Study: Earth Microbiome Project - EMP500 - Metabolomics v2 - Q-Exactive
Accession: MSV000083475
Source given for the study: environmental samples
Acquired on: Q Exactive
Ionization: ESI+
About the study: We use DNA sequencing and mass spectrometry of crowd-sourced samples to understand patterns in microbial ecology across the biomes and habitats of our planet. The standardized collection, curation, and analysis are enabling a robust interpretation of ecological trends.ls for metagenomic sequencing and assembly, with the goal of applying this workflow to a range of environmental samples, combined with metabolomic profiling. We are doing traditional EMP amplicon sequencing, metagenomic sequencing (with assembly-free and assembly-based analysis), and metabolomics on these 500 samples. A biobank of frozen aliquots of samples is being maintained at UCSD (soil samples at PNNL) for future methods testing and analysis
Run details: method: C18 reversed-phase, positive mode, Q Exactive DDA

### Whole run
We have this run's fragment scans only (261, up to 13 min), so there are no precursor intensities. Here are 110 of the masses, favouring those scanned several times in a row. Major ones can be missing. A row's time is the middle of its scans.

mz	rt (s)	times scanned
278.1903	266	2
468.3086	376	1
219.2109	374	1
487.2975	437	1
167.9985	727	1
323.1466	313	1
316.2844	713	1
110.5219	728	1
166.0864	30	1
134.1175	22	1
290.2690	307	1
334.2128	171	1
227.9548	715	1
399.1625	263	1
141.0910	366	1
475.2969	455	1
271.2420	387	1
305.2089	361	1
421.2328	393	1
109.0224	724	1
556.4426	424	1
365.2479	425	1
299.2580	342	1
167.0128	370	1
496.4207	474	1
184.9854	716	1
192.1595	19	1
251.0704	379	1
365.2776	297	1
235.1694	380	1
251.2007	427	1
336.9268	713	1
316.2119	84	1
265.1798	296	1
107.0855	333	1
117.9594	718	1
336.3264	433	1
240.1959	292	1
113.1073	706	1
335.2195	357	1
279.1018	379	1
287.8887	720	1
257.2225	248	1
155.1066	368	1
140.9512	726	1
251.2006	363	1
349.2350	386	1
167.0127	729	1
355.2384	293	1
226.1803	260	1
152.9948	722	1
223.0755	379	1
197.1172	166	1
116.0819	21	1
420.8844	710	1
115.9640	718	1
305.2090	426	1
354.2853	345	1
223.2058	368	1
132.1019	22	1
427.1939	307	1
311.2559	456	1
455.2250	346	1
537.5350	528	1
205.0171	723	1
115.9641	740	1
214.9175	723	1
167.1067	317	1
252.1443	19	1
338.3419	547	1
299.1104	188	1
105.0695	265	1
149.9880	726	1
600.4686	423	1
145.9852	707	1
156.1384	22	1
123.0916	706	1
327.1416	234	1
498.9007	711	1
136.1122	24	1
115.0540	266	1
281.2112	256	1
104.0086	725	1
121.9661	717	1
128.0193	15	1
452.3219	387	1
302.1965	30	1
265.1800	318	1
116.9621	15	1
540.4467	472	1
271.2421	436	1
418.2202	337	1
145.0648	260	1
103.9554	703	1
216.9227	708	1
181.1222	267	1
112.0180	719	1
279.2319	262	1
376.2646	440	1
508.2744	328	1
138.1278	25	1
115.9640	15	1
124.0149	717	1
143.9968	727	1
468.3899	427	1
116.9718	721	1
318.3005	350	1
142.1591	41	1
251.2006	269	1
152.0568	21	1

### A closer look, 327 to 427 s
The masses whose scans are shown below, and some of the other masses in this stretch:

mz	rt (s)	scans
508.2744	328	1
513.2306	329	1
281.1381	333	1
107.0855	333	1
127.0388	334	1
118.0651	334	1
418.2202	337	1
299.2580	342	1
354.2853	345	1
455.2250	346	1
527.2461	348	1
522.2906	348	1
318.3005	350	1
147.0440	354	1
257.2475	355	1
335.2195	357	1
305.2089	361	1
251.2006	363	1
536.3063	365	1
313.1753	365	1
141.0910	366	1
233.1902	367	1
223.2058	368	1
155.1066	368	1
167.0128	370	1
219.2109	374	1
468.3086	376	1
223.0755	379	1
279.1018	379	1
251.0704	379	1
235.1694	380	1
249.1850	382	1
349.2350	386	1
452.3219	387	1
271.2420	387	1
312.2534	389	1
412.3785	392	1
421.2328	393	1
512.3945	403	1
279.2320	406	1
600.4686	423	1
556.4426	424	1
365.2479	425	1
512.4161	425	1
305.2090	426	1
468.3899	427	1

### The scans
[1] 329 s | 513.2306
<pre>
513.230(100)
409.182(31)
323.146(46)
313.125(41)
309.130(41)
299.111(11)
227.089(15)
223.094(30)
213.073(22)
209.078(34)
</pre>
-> C23H38NaO11+; most likely C23H38O11 as [M+Na]+. No structure assigned.
Peak assignments:
- 513.230 = C23H38NaO11+ (precursor)
- 409.182 = C19H30NaO8+
- 323.146 = C15H24NaO6+
- 313.125 = C13H22NaO7+
- 309.130 = C14H22NaO6+
- 299.111 = C12H20NaO7+
- 227.089 = C9H16NaO5+
- 223.094 = C10H16NaO4+
- 213.073 = C8H14NaO5+
- 209.078 = C9H14NaO4+

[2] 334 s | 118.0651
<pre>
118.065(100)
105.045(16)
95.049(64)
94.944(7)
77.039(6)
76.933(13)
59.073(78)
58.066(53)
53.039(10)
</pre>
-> Ion formula C8H8N+; adduct and structure open.

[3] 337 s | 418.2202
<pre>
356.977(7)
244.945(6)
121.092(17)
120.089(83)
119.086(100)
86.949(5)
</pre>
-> Best ion formula, uncertain: C21H33NNaO6+. Another ion of the same compound would help confirm this. Some main peaks are unassigned, so the spectrum may be mixed.

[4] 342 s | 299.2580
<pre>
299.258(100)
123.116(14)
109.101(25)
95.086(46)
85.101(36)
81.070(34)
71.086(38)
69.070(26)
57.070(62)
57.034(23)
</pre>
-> Tentatively the lipid MG 15:0 (C18H36O4, [M+H-H2O]+).
Peak assignments:
- 299.258 = C18H35O3+ (precursor)
- 123.116 = C9H15+
- 109.101 = C8H13+
- 95.086 = C7H11+
- 85.101 = C6H13+
- 81.070 = C6H9+
- 71.086 = C5H11+
- 69.070 = C5H9+
- 57.070 = C4H9+
- 57.034 = C3H5O+

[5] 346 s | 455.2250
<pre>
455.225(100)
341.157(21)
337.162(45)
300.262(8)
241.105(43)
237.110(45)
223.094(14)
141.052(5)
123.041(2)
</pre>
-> C21H36NaO9+; most likely C21H36O9 as [M+Na]+. No structure assigned.
Peak assignments:
- 455.225 = C21H36NaO9+ (precursor)
- 341.157 = C15H26NaO7+
- 337.162 = C16H26NaO6+
- 241.105 = C10H18NaO5+
- 237.110 = C11H18NaO4+
- 223.094 = C10H16NaO4+
- 141.052 = C5H10NaO3+
- 123.041 = C5H8NaO2+

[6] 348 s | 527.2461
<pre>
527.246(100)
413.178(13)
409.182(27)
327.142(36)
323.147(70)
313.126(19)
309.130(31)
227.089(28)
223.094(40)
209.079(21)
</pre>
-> C24H40NaO11+; most likely C24H40O11 as [M+Na]+. No structure assigned.
Peak assignments:
- 527.246 = C24H40NaO11+ (precursor)
- 413.178 = C18H30NaO9+
- 409.182 = C19H30NaO8+
- 327.142 = C14H24NaO7+
- 323.147 = C15H24NaO6+
- 313.126 = C13H22NaO7+
- 227.089 = C9H16NaO5+
- 223.094 = C10H16NaO4+
- 209.079 = C9H14NaO4+

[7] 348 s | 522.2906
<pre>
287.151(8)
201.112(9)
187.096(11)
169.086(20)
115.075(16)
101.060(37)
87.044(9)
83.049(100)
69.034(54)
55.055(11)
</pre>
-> Elutes with scan 6, and the two masses fit one molecule, C24H40O11, as [M+Na]+ there and [M+NH4]+ here. That would make the ion C24H44NO11+.
Peak assignments:
- 201.112 = C10H17O4+
- 187.096 = C9H15O4+
- 169.086 = C9H13O3+
- 115.075 = C6H11O2+
- 101.060 = C5H9O2+
- 87.044 = C4H7O2+
- 83.049 = C5H7O+
- 69.034 = C4H5O+
- 55.055 = C4H7+

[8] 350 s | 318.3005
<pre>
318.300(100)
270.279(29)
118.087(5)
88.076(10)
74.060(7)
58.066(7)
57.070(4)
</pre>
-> Tentatively N,N-bis(2-hydroxyethyl)tetradecan-1-amine oxide, CCCCCCCCCCCCCC[N+]([O-])(CCO)CCO or a related isomer (C18H39NO3, [M+H]+). Likely class: Organonitrogen compounds.
Peak assignments:
- 318.300 = C18H40NO3+ (precursor)
- 270.279 = C17H36NO+ (loss of CH4O2)
- 118.087 = C5H12NO2+
- 88.076 = C4H10NO+
- 74.060 = C3H8NO+
- 58.066 = C3H8N+
- 57.070 = C4H9+

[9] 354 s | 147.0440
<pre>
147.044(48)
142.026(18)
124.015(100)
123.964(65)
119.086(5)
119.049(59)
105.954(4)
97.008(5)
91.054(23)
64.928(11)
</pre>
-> Ion formula C9H7O2+; adduct and structure open. Some main peaks are unassigned, so the spectrum may be mixed.

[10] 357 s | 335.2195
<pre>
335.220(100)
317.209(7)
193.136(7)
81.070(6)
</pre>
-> C18H32NaO4+; most likely C18H32O4 as [M+Na]+. No structure assigned.
Peak assignments:
- 335.220 = C18H32NaO4+ (precursor)
- 317.209 = C18H30NaO3+ (loss of H2O)
- 81.070 = C6H9+

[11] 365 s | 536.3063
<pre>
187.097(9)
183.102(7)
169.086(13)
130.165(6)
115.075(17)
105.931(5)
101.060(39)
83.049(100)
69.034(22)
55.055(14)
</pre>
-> C25H46NO11+; most likely C25H42O11 as [M+NH4]+. No structure assigned. Likely class: Carboxylic acids and derivatives.
Peak assignments:
- 187.097 = C9H15O4+
- 183.102 = C10H15O3+
- 169.086 = C9H13O3+
- 115.075 = C6H11O2+
- 101.060 = C5H9O2+
- 83.049 = C5H7O+
- 69.034 = C4H5O+
- 55.055 = C4H7+

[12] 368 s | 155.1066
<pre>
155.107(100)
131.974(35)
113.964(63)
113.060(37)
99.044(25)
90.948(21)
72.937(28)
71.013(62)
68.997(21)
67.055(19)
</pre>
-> C9H15O2+; most likely C9H14O2 as [M+H]+. No structure assigned.
Peak assignments:
- 155.107 = C9H15O2+ (precursor)
- 113.060 = C6H9O2+ (loss of C3H6)
- 99.044 = C5H7O2+ (loss of C4H8)
- 71.013 = C3H3O2+ (loss of C6H12)
- 68.997 = C3HO2+ (loss of C6H14)
- 67.055 = C5H7+ (loss of C4H8O2)

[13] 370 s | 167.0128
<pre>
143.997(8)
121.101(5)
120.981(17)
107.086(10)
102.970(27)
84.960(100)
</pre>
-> Likely inorganic or metal-containing ion.

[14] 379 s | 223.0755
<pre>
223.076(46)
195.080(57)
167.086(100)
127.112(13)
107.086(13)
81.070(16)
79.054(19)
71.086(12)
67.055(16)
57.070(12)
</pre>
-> Ion formula C15H11O2+; adduct and structure open.
Peak assignments:
- 223.076 = C15H11O2+ (precursor)
- 195.080 = C14H11O+ (loss of CO)
- 167.086 = C13H11+ (loss of C2O2)

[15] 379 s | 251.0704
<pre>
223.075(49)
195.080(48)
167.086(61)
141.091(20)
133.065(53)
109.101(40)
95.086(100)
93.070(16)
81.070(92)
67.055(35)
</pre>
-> Best ion formula, uncertain: C16H11O3+.

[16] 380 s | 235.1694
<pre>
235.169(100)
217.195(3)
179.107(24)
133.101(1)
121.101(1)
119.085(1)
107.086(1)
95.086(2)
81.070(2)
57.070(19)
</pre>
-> Likely 3,5-Ditert-butyl-4-hydroxybenzaldehyde, CC(C)(C)c1cc(C=O)cc(C(C)(C)C)c1O (C15H22O2, [M+H]+).
Structure candidates for C15H22O2 [M+H]+, most likely first:
- 0.86 3,5-Ditert-butyl-4-hydroxybenzaldehyde, CC(C)(C)c1cc(C=O)cc(C(C)(C)C)c1O
- 0.06 3,5-Di-tert-butylsalicylaldehyde, CC(C)(C)c1cc(C=O)c(O)c(C(C)(C)C)c1
- 0.08 something else
Peak assignments:
- 235.169 = C15H23O2+ (precursor)
- 179.107 = C11H15O2+ (loss of C4H8)
- 133.101 = C10H13+
- 121.101 = C9H13+
- 119.085 = C9H11+
- 107.086 = C8H11+
- 95.086 = C7H11+
- 81.070 = C6H9+
- 57.070 = C4H9+

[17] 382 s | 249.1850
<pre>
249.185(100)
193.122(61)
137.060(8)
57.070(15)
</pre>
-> Likely 3',5'-Bis(tert-butyl)-4'-hydroxyacetophenone, CC(=O)c1cc(C(C)(C)C)c(O)c(C(C)(C)C)c1 (C16H24O2, [M+H]+).
Structure candidates for C16H24O2 [M+H]+, most likely first:
- 0.76 3',5'-Bis(tert-butyl)-4'-hydroxyacetophenone, CC(=O)c1cc(C(C)(C)C)c(O)c(C(C)(C)C)c1
- 0.03 1-(3,5-ditert-butyl-2-hydroxyphenyl)ethanone, CC(=O)c1cc(C(C)(C)C)cc(C(C)(C)C)c1O
- 0.03 7-tert-butyl-2,2,8-trimethyl-3,4-dihydrochromen-6-ol, Cc1c2c(cc(O)c1C(C)(C)C)CCC(C)(C)O2
- 0.18 something else
Peak assignments:
- 249.185 = C16H25O2+ (precursor)
- 193.122 = C12H17O2+ (loss of C4H8)
- 137.060 = C8H9O2+
- 57.070 = C4H9+

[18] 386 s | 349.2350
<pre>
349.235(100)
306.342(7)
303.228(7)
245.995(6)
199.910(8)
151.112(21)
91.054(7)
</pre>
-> Ion formula C19H34NaO4+; adduct and structure open. Another ion of the same compound would help confirm this.

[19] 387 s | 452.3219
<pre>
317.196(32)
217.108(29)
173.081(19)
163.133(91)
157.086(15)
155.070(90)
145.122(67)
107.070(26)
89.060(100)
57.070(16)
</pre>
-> Likely Bis[2-(2-butoxyethoxy)ethyl] hexandioate, CCCCOCCOCCOC(=O)CCCCC(=O)OCCOCCOCCCC (C22H42O8, [M+NH4]+).
Structure candidates for C22H42O8 [M+NH4]+, most likely first:
- 0.71 Bis[2-(2-butoxyethoxy)ethyl] hexandioate, CCCCOCCOCCOC(=O)CCCCC(=O)OCCOCCOCCCC
- 0.03 bis[2-(2-butoxyethoxy)ethyl] 2-propylpropanedioate, CCCCOCCOCCOC(=O)C(CCC)C(=O)OCCOCCOCCCC
- 0.26 something else
Peak assignments:
- 217.108 = C10H17O5+
- 173.081 = C8H13O4+
- 163.133 = C8H19O3+
- 157.086 = C8H13O3+
- 155.070 = C8H11O3+
- 145.122 = C8H17O2+
- 107.070 = C4H11O3+
- 89.060 = C4H9O2+
- 57.070 = C4H9+

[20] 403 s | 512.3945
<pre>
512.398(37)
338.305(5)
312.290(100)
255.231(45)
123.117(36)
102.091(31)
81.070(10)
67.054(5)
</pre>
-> Best ion formula, uncertain: C29H54NO6+.
Peak assignments:
- 512.398 = C29H54NO6+ (precursor)
- 338.305 = C21H40NO2+
- 312.290 = C19H38NO2+
- 255.231 = C16H31O2+
- 123.117 = C9H15+
- 102.091 = C5H12NO+
- 81.070 = C6H9+
- 67.054 = C5H7+

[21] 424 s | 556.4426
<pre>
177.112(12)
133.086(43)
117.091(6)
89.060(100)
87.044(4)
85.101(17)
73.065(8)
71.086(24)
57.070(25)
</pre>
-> Likely Octaethylene glycol monododecyl ether, CCCCCCCCCCCCOCCOCCOCCOCCOCCOCCOCCOCCO or a close isomer (C28H58O9, [M+NH4]+). Likely class: Organooxygen compounds.
Peak assignments:
- 177.112 = C8H17O4+
- 133.086 = C6H13O3+
- 117.091 = C6H13O2+
- 89.060 = C4H9O2+
- 87.044 = C4H7O2+
- 85.101 = C6H13+
- 73.065 = C4H9O+
- 71.086 = C5H11+
- 57.070 = C4H9+

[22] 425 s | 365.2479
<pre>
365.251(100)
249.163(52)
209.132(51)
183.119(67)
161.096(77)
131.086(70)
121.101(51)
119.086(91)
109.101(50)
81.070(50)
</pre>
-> Best ion formula, uncertain: C25H33O2+.
Peak assignments:
- 365.251 = C25H33O2+ (precursor)
- 209.132 = C16H17+
- 161.096 = C11H13O+
- 131.086 = C10H11+
- 121.101 = C9H13+
- 119.086 = C9H11+
- 109.101 = C8H13+
- 81.070 = C6H9+

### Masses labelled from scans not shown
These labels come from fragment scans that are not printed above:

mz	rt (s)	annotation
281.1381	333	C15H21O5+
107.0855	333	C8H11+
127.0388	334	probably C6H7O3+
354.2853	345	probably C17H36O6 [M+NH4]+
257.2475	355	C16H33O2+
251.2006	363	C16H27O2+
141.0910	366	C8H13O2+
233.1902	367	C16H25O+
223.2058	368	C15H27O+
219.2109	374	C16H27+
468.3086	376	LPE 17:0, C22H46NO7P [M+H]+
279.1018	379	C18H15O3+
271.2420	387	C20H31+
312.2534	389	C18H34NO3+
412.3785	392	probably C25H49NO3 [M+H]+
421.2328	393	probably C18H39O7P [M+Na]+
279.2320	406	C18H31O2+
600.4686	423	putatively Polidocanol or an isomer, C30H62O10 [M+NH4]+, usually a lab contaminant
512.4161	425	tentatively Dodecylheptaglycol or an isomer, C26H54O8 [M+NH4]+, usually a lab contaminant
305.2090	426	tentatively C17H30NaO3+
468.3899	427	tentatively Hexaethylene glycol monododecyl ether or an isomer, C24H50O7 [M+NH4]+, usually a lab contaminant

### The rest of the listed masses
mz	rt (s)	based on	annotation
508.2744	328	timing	probably [M+NH4]+ of the molecule that gives 513.2306 (C23H38O11)
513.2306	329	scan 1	probably C23H38O11 [M+Na]+
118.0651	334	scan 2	probably C8H8N+
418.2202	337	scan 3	tentatively C21H33NNaO6+ (the spectrum may be mixed)
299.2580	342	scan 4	tentatively MG 15:0, C18H36O4 [M+H-H2O]+
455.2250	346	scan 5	probably C21H36O9 [M+Na]+
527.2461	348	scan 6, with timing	probably [M+Na]+ of the molecule that gives 522.2906 (C24H40O11)
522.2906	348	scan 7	probably C24H40O11 [M+NH4]+
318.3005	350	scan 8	tentatively N,N-bis(2-hydroxyethyl)tetradecan-1-amine oxide or an isomer, C18H39NO3 [M+H]+, usually a lab contaminant
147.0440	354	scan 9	probably C9H7O2+ (the spectrum may be mixed)
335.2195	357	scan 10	probably C18H32O4 [M+Na]+
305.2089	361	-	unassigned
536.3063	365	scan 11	probably C25H42O11 [M+NH4]+
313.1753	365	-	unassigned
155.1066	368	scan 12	probably C9H14O2 [M+H]+
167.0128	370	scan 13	probably an inorganic or metal-containing ion
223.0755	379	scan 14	C15H11O2+
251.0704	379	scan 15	tentatively C16H11O3+
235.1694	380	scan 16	likely 3,5-Ditert-butyl-4-hydroxybenzaldehyde, C15H22O2 [M+H]+, usually a lab contaminant
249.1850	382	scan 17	likely 3',5'-Bis(tert-butyl)-4'-hydroxyacetophenone, C16H24O2 [M+H]+, usually a lab contaminant
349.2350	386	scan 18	probably C19H34NaO4+
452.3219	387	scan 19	likely Bis[2-(2-butoxyethoxy)ethyl] hexandioate, C22H42O8 [M+NH4]+, usually a lab contaminant
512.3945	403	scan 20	tentatively C29H54NO6+
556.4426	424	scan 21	likely Octaethylene glycol monododecyl ether or an isomer, C28H58O9 [M+NH4]+, usually a lab contaminant
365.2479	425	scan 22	tentatively C25H33O2+

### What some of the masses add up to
- At 329 s, 2 masses probably come from one molecule, C23H38O11: 513.2306 [M+Na]+ and 508.2744 [M+NH4]+.
- At 348 s, 2 masses probably come from one molecule, C24H40O11: 522.2906 [M+NH4]+ and 527.2461 [M+Na]+.